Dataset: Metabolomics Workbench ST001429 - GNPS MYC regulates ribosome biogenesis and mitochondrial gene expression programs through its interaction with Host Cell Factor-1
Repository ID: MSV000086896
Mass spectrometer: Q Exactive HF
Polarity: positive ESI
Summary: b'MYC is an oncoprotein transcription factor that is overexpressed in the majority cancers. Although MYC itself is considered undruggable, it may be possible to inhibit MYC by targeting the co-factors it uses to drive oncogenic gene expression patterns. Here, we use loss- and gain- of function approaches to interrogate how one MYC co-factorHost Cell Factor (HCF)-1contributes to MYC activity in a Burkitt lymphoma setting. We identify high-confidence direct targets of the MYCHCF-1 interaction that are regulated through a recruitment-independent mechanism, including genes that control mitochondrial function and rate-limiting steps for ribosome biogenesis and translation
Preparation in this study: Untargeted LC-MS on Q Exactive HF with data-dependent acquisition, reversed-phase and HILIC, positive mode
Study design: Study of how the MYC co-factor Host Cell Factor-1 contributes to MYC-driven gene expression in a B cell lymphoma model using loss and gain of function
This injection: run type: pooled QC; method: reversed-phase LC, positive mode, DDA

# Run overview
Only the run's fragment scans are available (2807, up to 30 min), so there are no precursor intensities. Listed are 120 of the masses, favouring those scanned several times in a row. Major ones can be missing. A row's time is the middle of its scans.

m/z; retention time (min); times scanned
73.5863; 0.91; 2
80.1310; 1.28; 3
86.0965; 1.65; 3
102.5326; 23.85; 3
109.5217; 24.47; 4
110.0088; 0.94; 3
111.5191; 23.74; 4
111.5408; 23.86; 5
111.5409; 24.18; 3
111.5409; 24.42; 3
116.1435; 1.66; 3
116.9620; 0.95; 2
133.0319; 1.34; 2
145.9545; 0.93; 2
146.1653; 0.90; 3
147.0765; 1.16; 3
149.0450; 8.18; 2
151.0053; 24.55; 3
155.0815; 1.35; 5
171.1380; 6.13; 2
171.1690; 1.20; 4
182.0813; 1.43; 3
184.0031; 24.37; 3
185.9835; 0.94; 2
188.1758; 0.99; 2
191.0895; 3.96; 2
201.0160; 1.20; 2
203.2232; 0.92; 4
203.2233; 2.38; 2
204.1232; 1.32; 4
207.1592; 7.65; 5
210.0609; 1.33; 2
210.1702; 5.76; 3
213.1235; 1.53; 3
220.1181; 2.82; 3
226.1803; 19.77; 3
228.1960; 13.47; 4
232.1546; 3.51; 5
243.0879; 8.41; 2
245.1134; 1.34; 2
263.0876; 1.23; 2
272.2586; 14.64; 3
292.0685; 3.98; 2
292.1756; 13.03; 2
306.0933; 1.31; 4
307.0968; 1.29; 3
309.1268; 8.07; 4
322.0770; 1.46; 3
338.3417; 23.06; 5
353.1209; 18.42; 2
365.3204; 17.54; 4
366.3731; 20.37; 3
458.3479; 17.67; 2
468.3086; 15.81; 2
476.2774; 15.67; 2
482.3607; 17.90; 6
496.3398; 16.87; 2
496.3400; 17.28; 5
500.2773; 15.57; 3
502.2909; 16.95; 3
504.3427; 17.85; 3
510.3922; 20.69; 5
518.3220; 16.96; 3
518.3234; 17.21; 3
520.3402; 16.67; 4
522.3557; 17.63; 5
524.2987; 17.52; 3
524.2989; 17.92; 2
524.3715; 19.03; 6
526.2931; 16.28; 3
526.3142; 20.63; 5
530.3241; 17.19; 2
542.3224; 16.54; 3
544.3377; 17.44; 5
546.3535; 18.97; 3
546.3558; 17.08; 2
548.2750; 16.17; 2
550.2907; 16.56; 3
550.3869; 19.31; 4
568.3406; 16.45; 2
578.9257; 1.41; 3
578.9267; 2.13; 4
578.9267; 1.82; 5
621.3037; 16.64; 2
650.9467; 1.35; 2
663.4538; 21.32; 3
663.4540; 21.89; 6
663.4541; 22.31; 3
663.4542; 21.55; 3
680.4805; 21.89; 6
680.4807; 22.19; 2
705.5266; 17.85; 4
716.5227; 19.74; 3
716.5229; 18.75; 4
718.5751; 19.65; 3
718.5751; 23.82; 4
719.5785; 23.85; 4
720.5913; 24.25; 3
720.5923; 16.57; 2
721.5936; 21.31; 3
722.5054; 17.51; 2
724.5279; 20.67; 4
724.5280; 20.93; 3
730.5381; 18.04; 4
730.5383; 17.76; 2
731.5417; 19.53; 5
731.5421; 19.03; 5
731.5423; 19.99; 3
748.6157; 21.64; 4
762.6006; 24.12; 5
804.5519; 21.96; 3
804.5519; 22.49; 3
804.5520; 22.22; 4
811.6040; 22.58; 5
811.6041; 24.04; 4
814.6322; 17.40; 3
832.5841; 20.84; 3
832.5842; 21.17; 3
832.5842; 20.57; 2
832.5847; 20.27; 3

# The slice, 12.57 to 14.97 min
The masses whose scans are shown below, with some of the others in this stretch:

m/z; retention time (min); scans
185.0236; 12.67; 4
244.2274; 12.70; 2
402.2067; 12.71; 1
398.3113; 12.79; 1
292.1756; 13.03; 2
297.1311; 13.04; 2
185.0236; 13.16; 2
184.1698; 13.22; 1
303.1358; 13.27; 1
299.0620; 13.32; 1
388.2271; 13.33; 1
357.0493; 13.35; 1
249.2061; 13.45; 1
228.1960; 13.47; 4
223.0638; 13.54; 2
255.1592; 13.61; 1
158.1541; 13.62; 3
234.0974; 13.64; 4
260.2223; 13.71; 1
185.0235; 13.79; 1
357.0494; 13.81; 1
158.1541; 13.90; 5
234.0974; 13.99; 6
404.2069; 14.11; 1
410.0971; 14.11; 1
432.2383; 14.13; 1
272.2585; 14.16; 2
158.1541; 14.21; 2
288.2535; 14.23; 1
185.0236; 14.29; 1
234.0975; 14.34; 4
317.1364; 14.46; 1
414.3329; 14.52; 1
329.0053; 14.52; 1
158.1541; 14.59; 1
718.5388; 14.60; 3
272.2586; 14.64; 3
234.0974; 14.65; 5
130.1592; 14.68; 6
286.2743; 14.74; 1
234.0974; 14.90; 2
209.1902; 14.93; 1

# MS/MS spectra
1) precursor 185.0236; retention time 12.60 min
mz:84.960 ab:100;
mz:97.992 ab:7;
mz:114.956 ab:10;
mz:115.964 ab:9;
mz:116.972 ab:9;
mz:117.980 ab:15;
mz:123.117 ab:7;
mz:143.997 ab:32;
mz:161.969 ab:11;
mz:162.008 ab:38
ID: Reads as inorganic or metal-containing ion.

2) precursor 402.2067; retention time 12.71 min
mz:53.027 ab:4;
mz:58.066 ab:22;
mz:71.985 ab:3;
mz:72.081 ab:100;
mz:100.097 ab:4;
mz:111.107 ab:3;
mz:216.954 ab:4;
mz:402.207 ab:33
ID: Formula candidates: C26H28NO3+ 0.73. The first would be C26H27NO3 as [M+H]+. Under C26H28NO3+: fragments: 72.081 C4H10N+, 58.066 C3H8N+.

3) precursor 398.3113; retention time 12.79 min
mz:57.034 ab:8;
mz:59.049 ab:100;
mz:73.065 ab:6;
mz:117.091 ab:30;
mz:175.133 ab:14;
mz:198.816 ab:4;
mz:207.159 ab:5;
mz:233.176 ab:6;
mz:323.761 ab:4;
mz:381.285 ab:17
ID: [M+NH4]+ of C19H40O7; a weak lead is COC(C)COC(C)COC(C)COC(C)COC(C)COC(C)CO or something close to it. Likely class: Organooxygen compounds.
Structure candidates for C19H40O7 [M+NH4]+, most likely first: COC(C)COC(C)COC(C)COC(C)COC(C)COC(C)CO, p=6%; COCC(C)OCC(C)OCC(C)OCC(C)OCC(C)OCC(C)O, p=4%; something else, p=90%
Peak formulas, by exact mass: 57.034 C3H5O+; 59.049 C3H7O+; 73.065 C4H9O+; 117.091 C6H13O2+; 175.133 C9H19O3+; 207.159 C10H23O4+ (C9H21NO3 lost); 381.285 C19H41O7+ (NH3 lost)

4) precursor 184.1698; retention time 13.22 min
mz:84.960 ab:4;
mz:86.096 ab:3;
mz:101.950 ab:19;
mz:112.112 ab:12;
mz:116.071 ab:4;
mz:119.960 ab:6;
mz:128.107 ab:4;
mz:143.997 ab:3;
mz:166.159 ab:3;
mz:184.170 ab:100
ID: Best ion formula, uncertain: C11H22NO+.

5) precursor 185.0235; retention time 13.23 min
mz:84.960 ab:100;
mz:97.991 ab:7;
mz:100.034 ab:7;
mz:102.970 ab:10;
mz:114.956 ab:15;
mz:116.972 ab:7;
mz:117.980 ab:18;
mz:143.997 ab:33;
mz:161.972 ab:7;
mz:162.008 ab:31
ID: Likely calcium adduct ion: CaC5H9N2O3+.

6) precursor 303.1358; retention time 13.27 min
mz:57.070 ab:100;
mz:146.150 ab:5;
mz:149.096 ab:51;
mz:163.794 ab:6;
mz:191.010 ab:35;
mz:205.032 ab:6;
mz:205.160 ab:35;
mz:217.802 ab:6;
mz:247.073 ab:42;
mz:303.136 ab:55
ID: Best ion formula, uncertain: C14H24O5P+.
Structure candidates for C14H23O5P [M+H]+, most likely first: (3,5-ditert-butyl-4-hydroxyphenyl) dihydrogen phosphate, CC(C)(C)c1cc(OP(=O)(O)O)cc(C(C)(C)C)c1O, p=19%; CC(C)(C)c1cc(OP(=O)(O)O)c(C(C)(C)C)cc1O (in silico), p=4%; something else, p=77%
Peak formulas, by exact mass: 57.070 C4H9+; 149.096 C10H13O+ (C4H11O4P lost); 191.010 C6H8O5P+ (C8H16 lost); 205.160 C14H21O+ (H3PO4 lost); 247.073 C10H16O5P+ (C4H8 lost); 303.136 C14H24O5P+ precursor

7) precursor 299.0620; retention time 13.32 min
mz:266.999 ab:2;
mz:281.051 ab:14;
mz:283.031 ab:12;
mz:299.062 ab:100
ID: Reads as metal adduct ion.

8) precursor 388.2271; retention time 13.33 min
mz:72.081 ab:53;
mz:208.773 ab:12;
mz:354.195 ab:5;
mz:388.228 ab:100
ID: [M+H]+ of C26H29NO2; a weak lead is 4-Hydroxytamoxifen, CCC(=C(c1ccc(O)cc1)c1ccc(OCCN(C)C)cc1)c1ccccc1 or something close to it.
Peak formulas, by exact mass: 72.081 C4H10N+; 388.228 C26H30NO2+ precursor

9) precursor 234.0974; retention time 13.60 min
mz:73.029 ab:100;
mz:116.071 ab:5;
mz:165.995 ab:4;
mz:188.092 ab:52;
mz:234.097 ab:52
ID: Composition C9H16NO6+; not identified further. Likely class: Carboxylic acids and derivatives.
Structure candidates for C9H15NO6 [M+H]+, most likely first: 2-[bis(2-formyloxyethyl)amino]ethyl formate, O=COCCN(CCOC=O)CCOC=O, p=42%; 3-[bis(2-formyloxyethyl)amino]propanoic acid, O=COCCN(CCOC=O)CCC(=O)O, p=5%; 3-[bis(2-carboxyethyl)amino]propanoic acid, O=C(O)CCN(CCC(=O)O)CCC(=O)O, p=4%; something else, p=49%
Peak formulas, by exact mass: 73.029 C3H5O2+ (C6H11NO4 lost); 116.071 C5H10NO2+ (C4H6O4 lost); 188.092 C8H14NO4+ (CH2O2 lost); 234.097 C9H16NO6+ precursor

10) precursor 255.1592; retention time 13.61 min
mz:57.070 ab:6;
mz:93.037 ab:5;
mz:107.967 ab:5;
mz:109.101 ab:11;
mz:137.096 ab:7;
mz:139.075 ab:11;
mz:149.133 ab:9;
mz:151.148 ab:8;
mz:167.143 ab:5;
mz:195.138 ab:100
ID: Likely formula C14H22O4 ([M+H]+, ion C14H23O4+).
Peak formulas, by exact mass: 57.070 C4H9+ (C10H14O4 lost); 109.101 C8H13+ (C6H10O4 lost); 137.096 C9H13O+ (C5H10O3 lost); 139.075 C8H11O2+ (C6H12O2 lost); 149.133 C11H17+ (C3H6O4 lost); 151.148 C11H19+ (C3H4O4 lost); 167.143 C11H19O+ (C3H4O3 lost); 195.138 C12H19O2+ (C2H4O2 lost)

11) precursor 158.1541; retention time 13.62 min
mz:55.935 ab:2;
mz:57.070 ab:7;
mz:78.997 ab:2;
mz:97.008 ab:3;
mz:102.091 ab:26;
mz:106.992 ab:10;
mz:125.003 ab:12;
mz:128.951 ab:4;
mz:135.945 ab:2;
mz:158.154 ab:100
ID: Composition C9H20NO+; not identified further.
Peak formulas, by exact mass: 57.070 C4H9+ (C5H11NO lost); 102.091 C5H12NO+ (C4H8 lost); 158.154 C9H20NO+ precursor

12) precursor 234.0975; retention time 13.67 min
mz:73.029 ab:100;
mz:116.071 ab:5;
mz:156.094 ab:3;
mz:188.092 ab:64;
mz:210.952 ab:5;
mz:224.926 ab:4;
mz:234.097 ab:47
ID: Composition C9H16NO6+; not identified further. Likely class: Carboxylic acids and derivatives.
Structure candidates for C9H15NO6 [M+H]+, most likely first: 2-[bis(2-formyloxyethyl)amino]ethyl formate, O=COCCN(CCOC=O)CCOC=O, p=42%; 3-[bis(2-formyloxyethyl)amino]propanoic acid, O=COCCN(CCOC=O)CCC(=O)O, p=5%; 3-[bis(2-carboxyethyl)amino]propanoic acid, O=C(O)CCN(CCC(=O)O)CCC(=O)O, p=4%; something else, p=49%
Peak formulas, by exact mass: 73.029 C3H5O2+ (C6H11NO4 lost); 116.071 C5H10NO2+ (C4H6O4 lost); 188.092 C8H14NO4+ (CH2O2 lost); 234.097 C9H16NO6+ precursor

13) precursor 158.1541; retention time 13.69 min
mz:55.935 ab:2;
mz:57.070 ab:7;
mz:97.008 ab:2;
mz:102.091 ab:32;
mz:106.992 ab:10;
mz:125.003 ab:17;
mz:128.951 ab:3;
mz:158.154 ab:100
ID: Composition C9H20NO+; not identified further.
Peak formulas, by exact mass: 57.070 C4H9+ (C5H11NO lost); 102.091 C5H12NO+ (C4H8 lost); 158.154 C9H20NO+ precursor

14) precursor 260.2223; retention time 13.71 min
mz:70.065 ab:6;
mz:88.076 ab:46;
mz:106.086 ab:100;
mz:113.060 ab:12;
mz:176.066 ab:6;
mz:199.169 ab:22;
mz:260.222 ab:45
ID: Likely N,N-bis(2-hydroxyethyl)decanamide, CCCCCCCCCC(=O)N(CCO)CCO (C14H29NO3, [M+H]+). Likely class: Fatty Acyls.
Structure candidates for C14H29NO3 [M+H]+, most likely first: N,N-bis(2-hydroxyethyl)decanamide, CCCCCCCCCC(=O)N(CCO)CCO, p=76%; something else, p=24%
Peak formulas, by exact mass: 70.065 C4H8N+ (C10H22O3 lost); 88.076 C4H10NO+ (C10H20O2 lost); 106.086 C4H12NO2+ from *N(CCO)CCO; 113.060 C6H9O2+; 199.169 C12H23O2+ (C2H7NO lost); 260.222 C14H30NO3+ precursor

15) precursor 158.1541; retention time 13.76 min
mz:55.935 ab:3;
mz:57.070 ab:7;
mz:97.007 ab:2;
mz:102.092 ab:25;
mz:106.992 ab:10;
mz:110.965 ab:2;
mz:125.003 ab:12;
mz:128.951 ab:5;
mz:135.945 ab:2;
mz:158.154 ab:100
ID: Composition C9H20NO+; not identified further.
Peak formulas, by exact mass: 57.070 C4H9+ (C5H11NO lost); 102.092 C5H12NO+ (C4H8 lost); 158.154 C9H20NO+ precursor

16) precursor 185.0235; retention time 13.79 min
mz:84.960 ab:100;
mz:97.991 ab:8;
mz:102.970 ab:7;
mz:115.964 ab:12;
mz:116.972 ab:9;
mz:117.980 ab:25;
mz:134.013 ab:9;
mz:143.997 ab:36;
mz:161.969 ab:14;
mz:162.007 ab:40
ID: Likely calcium adduct ion: CaC5H9N2O3+.

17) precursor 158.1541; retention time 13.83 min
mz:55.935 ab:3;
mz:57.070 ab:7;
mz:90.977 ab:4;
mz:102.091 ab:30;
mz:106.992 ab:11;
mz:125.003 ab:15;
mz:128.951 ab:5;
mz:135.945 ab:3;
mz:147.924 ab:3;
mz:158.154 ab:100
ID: Composition C9H20NO+; not identified further.
Peak formulas, by exact mass: 57.070 C4H9+ (C5H11NO lost); 102.091 C5H12NO+ (C4H8 lost); 158.154 C9H20NO+ precursor

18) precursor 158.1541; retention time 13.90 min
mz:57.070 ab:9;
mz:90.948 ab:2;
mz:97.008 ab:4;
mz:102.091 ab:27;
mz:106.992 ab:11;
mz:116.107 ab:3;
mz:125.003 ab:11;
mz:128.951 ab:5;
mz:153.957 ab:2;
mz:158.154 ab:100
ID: Composition C9H20NO+; not identified further.
Peak formulas, by exact mass: 57.070 C4H9+ (C5H11NO lost); 102.091 C5H12NO+ (C4H8 lost); 116.107 C6H14NO+ (C3H6 lost); 158.154 C9H20NO+ precursor

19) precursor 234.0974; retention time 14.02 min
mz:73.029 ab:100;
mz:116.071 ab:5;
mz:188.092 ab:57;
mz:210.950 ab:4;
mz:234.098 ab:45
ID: Composition C9H16NO6+; not identified further. Likely class: Carboxylic acids and derivatives.
Structure candidates for C9H15NO6 [M+H]+, most likely first: 2-[bis(2-formyloxyethyl)amino]ethyl formate, O=COCCN(CCOC=O)CCOC=O, p=42%; 3-[bis(2-formyloxyethyl)amino]propanoic acid, O=COCCN(CCOC=O)CCC(=O)O, p=5%; 3-[bis(2-carboxyethyl)amino]propanoic acid, O=C(O)CCN(CCC(=O)O)CCC(=O)O, p=4%; something else, p=49%
Peak formulas, by exact mass: 73.029 C3H5O2+ (C6H11NO4 lost); 116.071 C5H10NO2+ (C4H6O4 lost); 188.092 C8H14NO4+ (CH2O2 lost); 234.098 C9H16NO6+ precursor

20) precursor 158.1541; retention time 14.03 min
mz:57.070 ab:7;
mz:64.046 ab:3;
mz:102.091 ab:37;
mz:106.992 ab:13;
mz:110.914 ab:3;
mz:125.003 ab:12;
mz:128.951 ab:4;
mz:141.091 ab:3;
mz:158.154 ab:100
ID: Composition C9H20NO+; not identified further.
Peak formulas, by exact mass: 57.070 C4H9+ (C5H11NO lost); 102.091 C5H12NO+ (C4H8 lost); 158.154 C9H20NO+ precursor

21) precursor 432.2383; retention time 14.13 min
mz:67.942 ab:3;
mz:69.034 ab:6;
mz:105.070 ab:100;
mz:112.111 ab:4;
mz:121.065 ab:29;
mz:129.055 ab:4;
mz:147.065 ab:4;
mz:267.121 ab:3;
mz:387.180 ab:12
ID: Best ion formula, uncertain: C24H34NO6+.
Peak formulas, by exact mass: 69.034 C4H5O+; 105.070 C8H9+; 121.065 C8H9O+; 129.055 C6H9O3+; 387.180 C22H27O6+ (C2H7N lost)

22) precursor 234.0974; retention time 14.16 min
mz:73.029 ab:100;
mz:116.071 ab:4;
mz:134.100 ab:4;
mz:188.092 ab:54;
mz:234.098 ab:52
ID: Composition C9H16NO6+; not identified further. Likely class: Carboxylic acids and derivatives.
Structure candidates for C9H15NO6 [M+H]+, most likely first: 2-[bis(2-formyloxyethyl)amino]ethyl formate, O=COCCN(CCOC=O)CCOC=O, p=42%; 3-[bis(2-formyloxyethyl)amino]propanoic acid, O=COCCN(CCOC=O)CCC(=O)O, p=5%; 3-[bis(2-carboxyethyl)amino]propanoic acid, O=C(O)CCN(CCC(=O)O)CCC(=O)O, p=4%; something else, p=49%
Peak formulas, by exact mass: 73.029 C3H5O2+ (C6H11NO4 lost); 116.071 C5H10NO2+ (C4H6O4 lost); 188.092 C8H14NO4+ (CH2O2 lost); 234.098 C9H16NO6+ precursor

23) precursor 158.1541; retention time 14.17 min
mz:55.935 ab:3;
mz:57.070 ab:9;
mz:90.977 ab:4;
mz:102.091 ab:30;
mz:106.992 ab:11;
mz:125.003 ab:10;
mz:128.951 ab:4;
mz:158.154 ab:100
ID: Composition C9H20NO+; not identified further.
Peak formulas, by exact mass: 57.070 C4H9+ (C5H11NO lost); 102.091 C5H12NO+ (C4H8 lost); 158.154 C9H20NO+ precursor

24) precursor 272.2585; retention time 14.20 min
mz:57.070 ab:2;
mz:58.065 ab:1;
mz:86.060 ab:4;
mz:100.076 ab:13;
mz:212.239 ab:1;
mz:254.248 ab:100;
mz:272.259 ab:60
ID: Likely formula C16H33NO2 ([M+H]+, ion C16H34NO2+).
Structure candidates for C16H33NO2 [M+H]+, most likely first: CCCCCCCCCCCCN1CCOC(O)C1 (in silico), p=11%; something else, p=89%
Peak formulas, by exact mass: 86.060 C4H8NO+ (C12H26O lost); 100.076 C5H10NO+ (C11H24O lost); 254.248 C16H32NO+ (H2O lost); 272.259 C16H34NO2+ precursor

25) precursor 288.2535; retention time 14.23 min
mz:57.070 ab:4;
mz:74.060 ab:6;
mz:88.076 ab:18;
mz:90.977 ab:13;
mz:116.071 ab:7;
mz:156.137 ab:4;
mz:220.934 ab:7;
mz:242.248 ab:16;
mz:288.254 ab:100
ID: [M+H]+ of C16H33NO3; a weak lead is CCCCCCCCCCCCCNC(CO)C(=O)O or something close to it. Likely class: Carboxylic acids and derivatives.
Peak formulas, by exact mass: 57.070 C4H9+; 74.060 C3H8NO+; 88.076 C4H10NO+; 116.071 C5H10NO2+ (C11H24O lost); 242.248 C15H32NO+ (CH2O2 lost); 288.254 C16H34NO3+ precursor

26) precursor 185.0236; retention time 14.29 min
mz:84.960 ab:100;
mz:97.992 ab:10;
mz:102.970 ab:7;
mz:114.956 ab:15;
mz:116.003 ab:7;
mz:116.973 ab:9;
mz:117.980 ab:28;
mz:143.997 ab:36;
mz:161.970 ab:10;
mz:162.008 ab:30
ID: Likely calcium adduct ion: CaC5H9N2O3+.

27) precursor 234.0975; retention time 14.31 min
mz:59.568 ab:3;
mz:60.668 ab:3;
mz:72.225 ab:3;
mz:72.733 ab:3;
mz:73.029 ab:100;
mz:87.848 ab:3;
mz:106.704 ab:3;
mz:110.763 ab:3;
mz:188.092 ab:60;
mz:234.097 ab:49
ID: Likely formula C9H15NO6 ([M+H]+, ion C9H16NO6+). Likely class: Carboxylic acids and derivatives.
Structure candidates for C9H15NO6 [M+H]+, most likely first: 2-[bis(2-formyloxyethyl)amino]ethyl formate, O=COCCN(CCOC=O)CCOC=O, p=9%; 3-[bis(2-carboxyethyl)amino]propanoic acid, O=C(O)CCN(CCC(=O)O)CCC(=O)O, p=3%; something else, p=88%
Peak formulas, by exact mass: 73.029 C3H5O2+ (C6H11NO4 lost); 188.092 C8H14NO4+ (CH2O2 lost); 234.097 C9H16NO6+ precursor

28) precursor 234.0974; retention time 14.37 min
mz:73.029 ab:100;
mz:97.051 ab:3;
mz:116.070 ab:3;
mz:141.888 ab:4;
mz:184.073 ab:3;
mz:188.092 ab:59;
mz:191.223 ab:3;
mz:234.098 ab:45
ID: Composition C9H16NO6+; not identified further. Likely class: Carboxylic acids and derivatives.
Structure candidates for C9H15NO6 [M+H]+, most likely first: 2-[bis(2-formyloxyethyl)amino]ethyl formate, O=COCCN(CCOC=O)CCOC=O, p=42%; 3-[bis(2-formyloxyethyl)amino]propanoic acid, O=COCCN(CCOC=O)CCC(=O)O, p=5%; 3-[bis(2-carboxyethyl)amino]propanoic acid, O=C(O)CCN(CCC(=O)O)CCC(=O)O, p=4%; something else, p=49%
Peak formulas, by exact mass: 73.029 C3H5O2+ (C6H11NO4 lost); 188.092 C8H14NO4+ (CH2O2 lost); 234.098 C9H16NO6+ precursor

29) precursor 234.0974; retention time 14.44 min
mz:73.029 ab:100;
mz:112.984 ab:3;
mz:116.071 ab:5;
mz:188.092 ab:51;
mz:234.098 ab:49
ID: Composition C9H16NO6+; not identified further. Likely class: Carboxylic acids and derivatives.
Structure candidates for C9H15NO6 [M+H]+, most likely first: 2-[bis(2-formyloxyethyl)amino]ethyl formate, O=COCCN(CCOC=O)CCOC=O, p=42%; 3-[bis(2-formyloxyethyl)amino]propanoic acid, O=COCCN(CCOC=O)CCC(=O)O, p=5%; 3-[bis(2-carboxyethyl)amino]propanoic acid, O=C(O)CCN(CCC(=O)O)CCC(=O)O, p=4%; something else, p=49%
Peak formulas, by exact mass: 73.029 C3H5O2+ (C6H11NO4 lost); 116.071 C5H10NO2+ (C4H6O4 lost); 188.092 C8H14NO4+ (CH2O2 lost); 234.098 C9H16NO6+ precursor

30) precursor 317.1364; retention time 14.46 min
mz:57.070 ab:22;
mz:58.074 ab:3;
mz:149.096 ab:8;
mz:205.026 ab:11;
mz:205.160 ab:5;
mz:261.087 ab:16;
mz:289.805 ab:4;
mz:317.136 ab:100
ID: Fragments with one fitting formula: 149.096 C10H13O+, 57.070 C4H9+.

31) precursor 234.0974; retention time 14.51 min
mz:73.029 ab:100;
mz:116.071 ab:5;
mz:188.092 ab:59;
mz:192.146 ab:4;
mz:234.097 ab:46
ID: Composition C9H16NO6+; not identified further. Likely class: Carboxylic acids and derivatives.
Structure candidates for C9H15NO6 [M+H]+, most likely first: 2-[bis(2-formyloxyethyl)amino]ethyl formate, O=COCCN(CCOC=O)CCOC=O, p=42%; 3-[bis(2-formyloxyethyl)amino]propanoic acid, O=COCCN(CCOC=O)CCC(=O)O, p=5%; 3-[bis(2-carboxyethyl)amino]propanoic acid, O=C(O)CCN(CCC(=O)O)CCC(=O)O, p=4%; something else, p=49%
Peak formulas, by exact mass: 73.029 C3H5O2+ (C6H11NO4 lost); 116.071 C5H10NO2+ (C4H6O4 lost); 188.092 C8H14NO4+ (CH2O2 lost); 234.097 C9H16NO6+ precursor

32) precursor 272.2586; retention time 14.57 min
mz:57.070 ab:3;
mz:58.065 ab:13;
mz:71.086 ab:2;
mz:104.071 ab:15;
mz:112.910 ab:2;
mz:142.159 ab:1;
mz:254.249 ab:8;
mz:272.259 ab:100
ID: [M+H]+ of C16H33NO2; probably 2-(Dodecyldimethylammonio)acetate, CCCCCCCCCCCC[N+](C)(C)CC(=O)[O-] or a near isomer. Likely class: Carboxylic acids and derivatives.
Peak formulas, by exact mass: 57.070 C4H9+; 58.065 C3H8N+; 71.086 C5H11+; 104.071 C4H10NO2+ (C12H24 lost); 142.159 C9H20N+ (C7H14O2 lost); 254.249 C16H32NO+ (H2O lost); 272.259 C16H34NO2+ precursor

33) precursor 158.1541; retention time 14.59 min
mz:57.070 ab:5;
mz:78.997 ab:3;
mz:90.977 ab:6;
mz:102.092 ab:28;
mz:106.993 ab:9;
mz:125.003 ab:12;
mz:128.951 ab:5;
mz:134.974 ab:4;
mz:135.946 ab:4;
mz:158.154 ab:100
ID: Composition C9H20NO+; not identified further.

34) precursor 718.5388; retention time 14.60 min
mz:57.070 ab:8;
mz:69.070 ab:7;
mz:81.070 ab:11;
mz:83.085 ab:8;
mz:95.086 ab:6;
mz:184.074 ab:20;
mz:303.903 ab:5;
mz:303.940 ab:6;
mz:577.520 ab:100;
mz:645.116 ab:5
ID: Composition C39H77NO8P+; not identified further. Likely class: Glycerophospholipids.
Peak formulas, by exact mass: 57.070 C4H9+; 69.070 C5H9+; 81.070 C6H9+; 83.085 C6H11+; 95.086 C7H11+; 184.074 C5H15NO4P+; 577.520 C37H69O4+ (C2H8NO4P lost)

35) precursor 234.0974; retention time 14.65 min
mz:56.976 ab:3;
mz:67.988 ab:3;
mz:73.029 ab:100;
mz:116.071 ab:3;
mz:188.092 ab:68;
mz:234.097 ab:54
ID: Composition C9H16NO6+; not identified further. Likely class: Carboxylic acids and derivatives.
Structure candidates for C9H15NO6 [M+H]+, most likely first: 2-[bis(2-formyloxyethyl)amino]ethyl formate, O=COCCN(CCOC=O)CCOC=O, p=42%; 3-[bis(2-formyloxyethyl)amino]propanoic acid, O=COCCN(CCOC=O)CCC(=O)O, p=5%; 3-[bis(2-carboxyethyl)amino]propanoic acid, O=C(O)CCN(CCC(=O)O)CCC(=O)O, p=4%; something else, p=49%
Peak formulas, by exact mass: 73.029 C3H5O2+ (C6H11NO4 lost); 188.092 C8H14NO4+ (CH2O2 lost); 234.097 C9H16NO6+ precursor

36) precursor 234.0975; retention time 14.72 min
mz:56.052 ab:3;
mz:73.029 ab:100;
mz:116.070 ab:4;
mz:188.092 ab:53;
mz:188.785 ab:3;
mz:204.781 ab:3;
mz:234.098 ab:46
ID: Composition C9H16NO6+; not identified further. Likely class: Carboxylic acids and derivatives.
Structure candidates for C9H15NO6 [M+H]+, most likely first: 2-[bis(2-formyloxyethyl)amino]ethyl formate, O=COCCN(CCOC=O)CCOC=O, p=42%; 3-[bis(2-formyloxyethyl)amino]propanoic acid, O=COCCN(CCOC=O)CCC(=O)O, p=5%; 3-[bis(2-carboxyethyl)amino]propanoic acid, O=C(O)CCN(CCC(=O)O)CCC(=O)O, p=4%; something else, p=49%
Peak formulas, by exact mass: 73.029 C3H5O2+ (C6H11NO4 lost); 188.092 C8H14NO4+ (CH2O2 lost); 234.098 C9H16NO6+ precursor

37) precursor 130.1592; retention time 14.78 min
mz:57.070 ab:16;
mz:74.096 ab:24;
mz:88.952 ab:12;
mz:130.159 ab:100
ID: Composition C8H20N+; not identified further. Likely class: Organonitrogen compounds.
Peak formulas, by exact mass: 57.070 C4H9+ (C4H11N lost); 74.096 C4H12N+ (C4H8 lost); 130.159 C8H20N+ precursor

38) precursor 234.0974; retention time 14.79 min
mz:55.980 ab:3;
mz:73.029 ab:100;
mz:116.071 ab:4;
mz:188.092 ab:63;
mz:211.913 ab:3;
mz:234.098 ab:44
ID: Composition C9H16NO6+; not identified further. Likely class: Carboxylic acids and derivatives.
Structure candidates for C9H15NO6 [M+H]+, most likely first: 2-[bis(2-formyloxyethyl)amino]ethyl formate, O=COCCN(CCOC=O)CCOC=O, p=42%; 3-[bis(2-formyloxyethyl)amino]propanoic acid, O=COCCN(CCOC=O)CCC(=O)O, p=5%; 3-[bis(2-carboxyethyl)amino]propanoic acid, O=C(O)CCN(CCC(=O)O)CCC(=O)O, p=4%; something else, p=49%
Peak formulas, by exact mass: 73.029 C3H5O2+ (C6H11NO4 lost); 188.092 C8H14NO4+ (CH2O2 lost); 234.098 C9H16NO6+ precursor

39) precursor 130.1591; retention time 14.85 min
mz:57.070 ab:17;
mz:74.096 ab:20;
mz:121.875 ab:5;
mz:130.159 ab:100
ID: Composition C8H20N+; not identified further. Likely class: Organonitrogen compounds.
Peak formulas, by exact mass: 57.070 C4H9+ (C4H11N lost); 74.096 C4H12N+ (C4H8 lost); 130.159 C8H20N+ precursor

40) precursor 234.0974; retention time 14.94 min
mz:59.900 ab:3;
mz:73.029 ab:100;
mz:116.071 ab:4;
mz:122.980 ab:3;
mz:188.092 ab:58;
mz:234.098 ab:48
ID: Composition C9H16NO6+; not identified further. Likely class: Carboxylic acids and derivatives.
Structure candidates for C9H15NO6 [M+H]+, most likely first: 2-[bis(2-formyloxyethyl)amino]ethyl formate, O=COCCN(CCOC=O)CCOC=O, p=42%; 3-[bis(2-formyloxyethyl)amino]propanoic acid, O=COCCN(CCOC=O)CCC(=O)O, p=5%; 3-[bis(2-carboxyethyl)amino]propanoic acid, O=C(O)CCN(CCC(=O)O)CCC(=O)O, p=4%; something else, p=49%
Peak formulas, by exact mass: 73.029 C3H5O2+ (C6H11NO4 lost); 188.092 C8H14NO4+ (CH2O2 lost); 234.098 C9H16NO6+ precursor

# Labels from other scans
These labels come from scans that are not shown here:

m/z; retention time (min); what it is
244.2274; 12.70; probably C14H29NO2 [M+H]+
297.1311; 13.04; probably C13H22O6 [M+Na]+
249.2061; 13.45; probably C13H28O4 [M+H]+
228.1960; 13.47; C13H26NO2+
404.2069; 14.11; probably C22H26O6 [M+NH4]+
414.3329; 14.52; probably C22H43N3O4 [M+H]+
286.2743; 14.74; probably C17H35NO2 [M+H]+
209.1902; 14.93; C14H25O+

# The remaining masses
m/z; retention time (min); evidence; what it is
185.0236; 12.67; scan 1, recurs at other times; probably an inorganic or metal-containing ion (perhaps background, or a peak's tail)
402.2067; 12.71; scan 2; unknown
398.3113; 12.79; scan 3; tentatively COC(C)COC(C)COC(C)COC(C)COC(C)COC(C)CO or an isomer, C19H40O7 [M+NH4]+, usually a lab contaminant
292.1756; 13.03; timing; probably [M+NH4]+ of the molecule that gives 297.1311 (C13H22O6)
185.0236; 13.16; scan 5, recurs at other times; probably a calcium adduct ion (perhaps background, or a peak's tail)
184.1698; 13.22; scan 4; tentatively C11H22NO+
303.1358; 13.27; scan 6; tentatively C14H24O5P+
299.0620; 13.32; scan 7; probably a metal adduct ion
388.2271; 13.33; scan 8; tentatively 4-Hydroxytamoxifen or an isomer, C26H29NO2 [M+H]+
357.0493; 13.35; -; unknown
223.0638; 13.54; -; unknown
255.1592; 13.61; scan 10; probably C14H22O4 [M+H]+
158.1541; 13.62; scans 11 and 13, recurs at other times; C9H20NO+ (perhaps background, or a peak's tail)
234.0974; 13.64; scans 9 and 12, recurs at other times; C9H16NO6+ (perhaps background, or a peak's tail)
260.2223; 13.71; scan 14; likely N,N-bis(2-hydroxyethyl)decanamide, C14H29NO3 [M+H]+, usually a lab contaminant
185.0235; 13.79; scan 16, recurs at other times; probably a calcium adduct ion (perhaps background, or a peak's tail)
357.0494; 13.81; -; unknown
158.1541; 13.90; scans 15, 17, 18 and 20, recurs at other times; C9H20NO+ (perhaps background, or a peak's tail)
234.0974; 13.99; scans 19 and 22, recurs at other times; C9H16NO6+ (perhaps background, or a peak's tail)
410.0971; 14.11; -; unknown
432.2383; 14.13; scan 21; tentatively C24H34NO6+
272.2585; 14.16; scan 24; probably C16H33NO2 [M+H]+
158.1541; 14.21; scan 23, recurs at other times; C9H20NO+ (perhaps background, or a peak's tail)
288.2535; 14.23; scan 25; tentatively CCCCCCCCCCCCCNC(CO)C(=O)O or an isomer, C16H33NO3 [M+H]+
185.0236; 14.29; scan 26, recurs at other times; probably a calcium adduct ion (perhaps background, or a peak's tail)
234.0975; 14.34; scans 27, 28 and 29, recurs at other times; probably C9H15NO6 [M+H]+ (perhaps background, or a peak's tail)
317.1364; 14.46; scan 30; unknown
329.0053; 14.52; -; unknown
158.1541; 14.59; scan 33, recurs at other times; probably C9H20NO+ (perhaps background, or a peak's tail)
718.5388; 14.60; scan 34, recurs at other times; C39H77NO8P+ (perhaps background, or a peak's tail)
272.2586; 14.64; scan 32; likely 2-(Dodecyldimethylammonio)acetate or an isomer, C16H33NO2 [M+H]+, usually a lab contaminant
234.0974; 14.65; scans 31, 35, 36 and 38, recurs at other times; C9H16NO6+ (perhaps background, or a peak's tail)
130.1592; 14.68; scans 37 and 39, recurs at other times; C8H20N+ (perhaps background, or a peak's tail)
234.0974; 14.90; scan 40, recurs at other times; C9H16NO6+ (perhaps background, or a peak's tail)

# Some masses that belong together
- At 13.04 min, 2 masses probably come from one molecule, C13H22O6: 297.1311 [M+Na]+ and 292.1756 [M+NH4]+.